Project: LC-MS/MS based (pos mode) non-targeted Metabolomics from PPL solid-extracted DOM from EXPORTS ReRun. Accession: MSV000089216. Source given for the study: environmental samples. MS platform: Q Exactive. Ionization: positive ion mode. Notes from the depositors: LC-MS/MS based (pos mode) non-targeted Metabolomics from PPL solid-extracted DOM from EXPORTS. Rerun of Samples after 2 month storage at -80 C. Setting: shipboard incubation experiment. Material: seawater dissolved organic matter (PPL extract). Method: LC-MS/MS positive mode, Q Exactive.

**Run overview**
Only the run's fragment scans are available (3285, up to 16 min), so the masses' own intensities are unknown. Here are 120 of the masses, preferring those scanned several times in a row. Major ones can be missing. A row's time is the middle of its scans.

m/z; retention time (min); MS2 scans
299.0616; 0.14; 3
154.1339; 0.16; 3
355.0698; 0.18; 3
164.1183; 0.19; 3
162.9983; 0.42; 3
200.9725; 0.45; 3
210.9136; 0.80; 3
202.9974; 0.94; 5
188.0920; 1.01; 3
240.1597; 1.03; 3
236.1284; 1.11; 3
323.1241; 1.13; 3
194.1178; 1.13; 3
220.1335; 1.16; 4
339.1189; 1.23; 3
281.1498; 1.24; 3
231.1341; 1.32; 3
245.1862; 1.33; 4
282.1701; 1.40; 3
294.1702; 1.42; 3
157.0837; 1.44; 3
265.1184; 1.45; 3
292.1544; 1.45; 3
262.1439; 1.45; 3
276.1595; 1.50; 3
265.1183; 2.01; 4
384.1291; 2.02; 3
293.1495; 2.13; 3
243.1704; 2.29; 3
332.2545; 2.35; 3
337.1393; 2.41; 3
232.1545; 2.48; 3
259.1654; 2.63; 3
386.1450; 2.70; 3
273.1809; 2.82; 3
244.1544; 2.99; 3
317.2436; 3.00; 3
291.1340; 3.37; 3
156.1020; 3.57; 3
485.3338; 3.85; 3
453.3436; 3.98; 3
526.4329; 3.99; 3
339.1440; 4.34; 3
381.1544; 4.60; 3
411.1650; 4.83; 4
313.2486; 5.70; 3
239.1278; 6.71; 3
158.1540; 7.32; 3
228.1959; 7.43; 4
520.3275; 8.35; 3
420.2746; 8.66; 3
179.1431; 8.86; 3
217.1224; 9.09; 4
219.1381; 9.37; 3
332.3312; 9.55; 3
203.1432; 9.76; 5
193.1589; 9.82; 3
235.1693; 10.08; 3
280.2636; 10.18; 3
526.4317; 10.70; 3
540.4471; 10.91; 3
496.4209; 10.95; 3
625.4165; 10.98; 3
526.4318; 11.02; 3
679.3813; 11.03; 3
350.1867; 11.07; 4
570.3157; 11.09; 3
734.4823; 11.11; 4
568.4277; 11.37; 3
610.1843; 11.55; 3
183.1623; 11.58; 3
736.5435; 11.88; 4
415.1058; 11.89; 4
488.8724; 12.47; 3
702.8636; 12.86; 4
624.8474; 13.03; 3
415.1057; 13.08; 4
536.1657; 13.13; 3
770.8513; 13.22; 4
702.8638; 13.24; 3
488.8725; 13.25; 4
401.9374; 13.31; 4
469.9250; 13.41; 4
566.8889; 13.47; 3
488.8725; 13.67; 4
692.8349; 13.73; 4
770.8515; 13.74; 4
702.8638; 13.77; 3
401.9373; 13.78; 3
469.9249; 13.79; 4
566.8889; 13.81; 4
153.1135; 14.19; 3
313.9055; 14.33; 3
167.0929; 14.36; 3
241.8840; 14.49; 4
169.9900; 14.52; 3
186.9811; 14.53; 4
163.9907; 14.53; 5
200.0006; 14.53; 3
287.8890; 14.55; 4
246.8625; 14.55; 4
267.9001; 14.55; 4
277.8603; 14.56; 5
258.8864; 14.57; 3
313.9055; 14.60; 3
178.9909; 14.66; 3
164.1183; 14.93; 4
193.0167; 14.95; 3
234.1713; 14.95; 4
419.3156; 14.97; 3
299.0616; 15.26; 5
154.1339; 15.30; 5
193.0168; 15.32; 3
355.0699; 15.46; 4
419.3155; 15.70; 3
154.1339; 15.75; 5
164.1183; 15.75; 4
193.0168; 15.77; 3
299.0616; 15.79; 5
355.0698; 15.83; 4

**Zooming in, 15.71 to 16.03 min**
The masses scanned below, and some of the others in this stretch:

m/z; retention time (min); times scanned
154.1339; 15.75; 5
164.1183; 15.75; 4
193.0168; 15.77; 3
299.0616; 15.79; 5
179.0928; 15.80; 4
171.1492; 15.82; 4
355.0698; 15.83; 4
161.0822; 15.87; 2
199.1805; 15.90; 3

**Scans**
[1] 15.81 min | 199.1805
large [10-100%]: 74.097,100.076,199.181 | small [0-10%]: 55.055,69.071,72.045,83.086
Likely formula C11H22N2O ([M+H]+, ion C11H23N2O+). Confidence 0.96. Class: Organic carbonic acids and derivatives.
Annotated peaks: 72.045: C3H6NO+ (C8H17N lost); 74.097: C4H12N+ (C7H11NO lost); 83.086: C6H11+ (C5H12N2O lost); 100.076: C5H10NO+ (C6H13N lost); 199.181: C11H23N2O+ (precursor)
Structure candidates for C11H22N2O [M+H]+, most likely first: 0.20 3-cyclohexyl-1,1-diethylurea, CCN(CC)C(=O)NC1CCCCC1; 0.80 other

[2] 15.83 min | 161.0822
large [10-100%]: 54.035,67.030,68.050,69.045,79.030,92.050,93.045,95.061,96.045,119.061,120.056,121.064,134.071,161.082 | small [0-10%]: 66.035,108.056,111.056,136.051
The ion is C8H9N4+. Confidence 1.00.
Annotated peaks: 54.035: C3H4N+ (C5H5N3 lost); 66.035: C4H4N+ (C4H5N3 lost); 67.030: C3H3N2+ (C5H6N2 lost); 68.050: C4H6N+ (C4H3N3 lost); 69.045: C3H5N2+ (C5H4N2 lost); 79.030: C4H3N2+ (C4H6N2 lost); 92.050: C6H6N+ (C2H3N3 lost); 93.045: C5H5N2+ (C3H4N2 lost); 95.061: C5H7N2+ (C3H2N2 lost); 108.056: C5H6N3+ (C3H3N lost); 119.061: C7H7N2+ (CH2N2 lost); 120.056: C6H6N3+ (C2H3N lost); 121.064: C6H7N3+•; 134.071: C7H8N3+ (HCN lost); 161.082: C8H9N4+ (precursor)

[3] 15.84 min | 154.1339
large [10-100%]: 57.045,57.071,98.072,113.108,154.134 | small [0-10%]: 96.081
Likely formula C8H15N3 ([M+H]+, ion C8H16N3+). Confidence 0.91.
Annotated peaks: 57.045: C2H5N2+ (C6H11N lost); 57.071: C4H9+ (C4H7N3 lost); 96.081: C6H10N+ (C2H6N2 lost); 98.072: C4H8N3+ (C4H8 lost); 113.108: C6H13N2+ (C2H3N lost); 154.134: C8H16N3+ (precursor)

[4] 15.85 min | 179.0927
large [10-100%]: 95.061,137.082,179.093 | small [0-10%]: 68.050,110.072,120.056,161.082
The ion is C8H11N4O+. Confidence 1.00.
Annotated peaks: 68.050: C4H6N+ (C4H5N3O lost); 95.061: C5H7N2+ (C3H4N2O lost); 120.056: C6H6N3+ (C2H5NO lost); 137.082: C6H9N4+ (C2H2O lost); 161.082: C8H9N4+ (H2O lost); 179.093: C8H11N4O+ (precursor)

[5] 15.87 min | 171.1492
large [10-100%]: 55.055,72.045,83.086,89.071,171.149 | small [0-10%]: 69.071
Likely formula C9H18N2O ([M+H]+, ion C9H19N2O+). Confidence 0.90.
Annotated peaks: 55.055: C4H7+ (C5H12N2O lost); 72.045: C3H6NO+ (C6H13N lost); 83.086: C6H11+ (C3H8N2O lost); 89.071: C3H9N2O+ (C6H10 lost); 171.149: C9H19N2O+ (precursor)
Structure candidates for C9H18N2O [M+H]+, most likely first: 0.19 3-Cyclohexyl-1,1-dimethylurea, CN(C)C(=O)NC1CCCCC1; 0.81 other

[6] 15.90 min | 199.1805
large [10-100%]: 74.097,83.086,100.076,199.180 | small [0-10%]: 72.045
Likely formula C11H22N2O ([M+H]+, ion C11H23N2O+). Confidence 0.96.
Annotated peaks: 72.045: C3H6NO+ (C8H17N lost); 74.097: C4H12N+ (C7H11NO lost); 83.086: C6H11+ (C5H12N2O lost); 100.076: C5H10NO+ (C6H13N lost); 199.180: C11H23N2O+ (precursor)
Structure candidates for C11H22N2O [M+H]+, most likely first: 0.20 3-cyclohexyl-1,1-diethylurea, CCN(CC)C(=O)NC1CCCCC1; 0.80 other

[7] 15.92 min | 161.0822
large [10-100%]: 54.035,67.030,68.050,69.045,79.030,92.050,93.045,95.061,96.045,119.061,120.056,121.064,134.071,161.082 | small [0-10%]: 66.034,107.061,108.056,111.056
The ion is C8H9N4+. Confidence 1.00.
Annotated peaks: 54.035: C3H4N+ (C5H5N3 lost); 66.034: C4H4N+ (C4H5N3 lost); 67.030: C3H3N2+ (C5H6N2 lost); 68.050: C4H6N+ (C4H3N3 lost); 69.045: C3H5N2+ (C5H4N2 lost); 79.030: C4H3N2+ (C4H6N2 lost); 92.050: C6H6N+ (C2H3N3 lost); 93.045: C5H5N2+ (C3H4N2 lost); 95.061: C5H7N2+ (C3H2N2 lost); 107.061: C6H7N2+ (C2H2N2 lost); 108.056: C5H6N3+ (C3H3N lost); 119.061: C7H7N2+ (CH2N2 lost); 120.056: C6H6N3+ (C2H3N lost); 121.064: C6H7N3+•; 134.071: C7H8N3+ (HCN lost); 161.082: C8H9N4+ (precursor)

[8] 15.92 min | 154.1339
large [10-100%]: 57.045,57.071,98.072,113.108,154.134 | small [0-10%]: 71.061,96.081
Likely formula C8H15N3 ([M+H]+, ion C8H16N3+). Confidence 0.90.
Annotated peaks: 57.045: C2H5N2+ (C6H11N lost); 57.071: C4H9+ (C4H7N3 lost); 71.061: C3H7N2+ (C5H9N lost); 98.072: C4H8N3+ (C4H8 lost); 113.108: C6H13N2+ (C2H3N lost); 154.134: C8H16N3+ (precursor)

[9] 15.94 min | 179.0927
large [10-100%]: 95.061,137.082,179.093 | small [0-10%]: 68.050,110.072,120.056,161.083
The ion is C8H11N4O+. Confidence 1.00.
Annotated peaks: 68.050: C4H6N+ (C4H5N3O lost); 95.061: C5H7N2+ (C3H4N2O lost); 110.072: C5H8N3+ (C3H3NO lost); 120.056: C6H6N3+ (C2H5NO lost); 137.082: C6H9N4+ (C2H2O lost); 161.083: C8H9N4+ (H2O lost); 179.093: C8H11N4O+ (precursor)

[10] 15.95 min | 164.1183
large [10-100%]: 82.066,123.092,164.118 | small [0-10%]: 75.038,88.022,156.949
The ion is C9H14N3+. Confidence 1.00.
Annotated peaks: 82.066: C5H8N+ (C4H6N2 lost); 123.092: C7H11N2+ (C2H3N lost); 164.118: C9H14N3+ (precursor)

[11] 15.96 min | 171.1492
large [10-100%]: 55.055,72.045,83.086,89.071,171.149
Likely formula C9H18N2O ([M+H]+, ion C9H19N2O+). Confidence 0.90.
Annotated peaks: 55.055: C4H7+ (C5H12N2O lost); 72.045: C3H6NO+ (C6H13N lost); 83.086: C6H11+ (C3H8N2O lost); 89.071: C3H9N2O+ (C6H10 lost); 171.149: C9H19N2O+ (precursor)
Structure candidates for C9H18N2O [M+H]+, most likely first: 0.19 3-Cyclohexyl-1,1-dimethylurea, CN(C)C(=O)NC1CCCCC1; 0.81 other

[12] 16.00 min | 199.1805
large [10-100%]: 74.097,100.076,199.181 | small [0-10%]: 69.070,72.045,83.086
Likely formula C11H22N2O ([M+H]+, ion C11H23N2O+). Confidence 0.96.
Annotated peaks: 72.045: C3H6NO+ (C8H17N lost); 74.097: C4H12N+ (C7H11NO lost); 83.086: C6H11+ (C5H12N2O lost); 100.076: C5H10NO+ (C6H13N lost); 199.181: C11H23N2O+ (precursor)
Structure candidates for C11H22N2O [M+H]+, most likely first: 0.20 3-cyclohexyl-1,1-diethylurea, CCN(CC)C(=O)NC1CCCCC1; 0.80 other

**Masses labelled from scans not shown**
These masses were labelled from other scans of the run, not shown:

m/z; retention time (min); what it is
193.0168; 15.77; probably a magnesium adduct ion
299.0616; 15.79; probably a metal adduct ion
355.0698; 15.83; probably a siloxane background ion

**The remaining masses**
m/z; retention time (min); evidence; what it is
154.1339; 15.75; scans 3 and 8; probably C8H15N3 [M+H]+
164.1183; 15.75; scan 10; C9H14N3+
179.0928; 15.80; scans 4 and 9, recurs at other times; C8H11N4O+ (perhaps background, or a peak's tail)
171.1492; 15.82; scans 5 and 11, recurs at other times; probably C9H18N2O [M+H]+ (perhaps background, or a peak's tail)
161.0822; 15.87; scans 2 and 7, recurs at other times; C8H9N4+ (perhaps background, or a peak's tail)
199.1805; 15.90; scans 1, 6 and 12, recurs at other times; probably C11H22N2O [M+H]+ (perhaps background, or a peak's tail)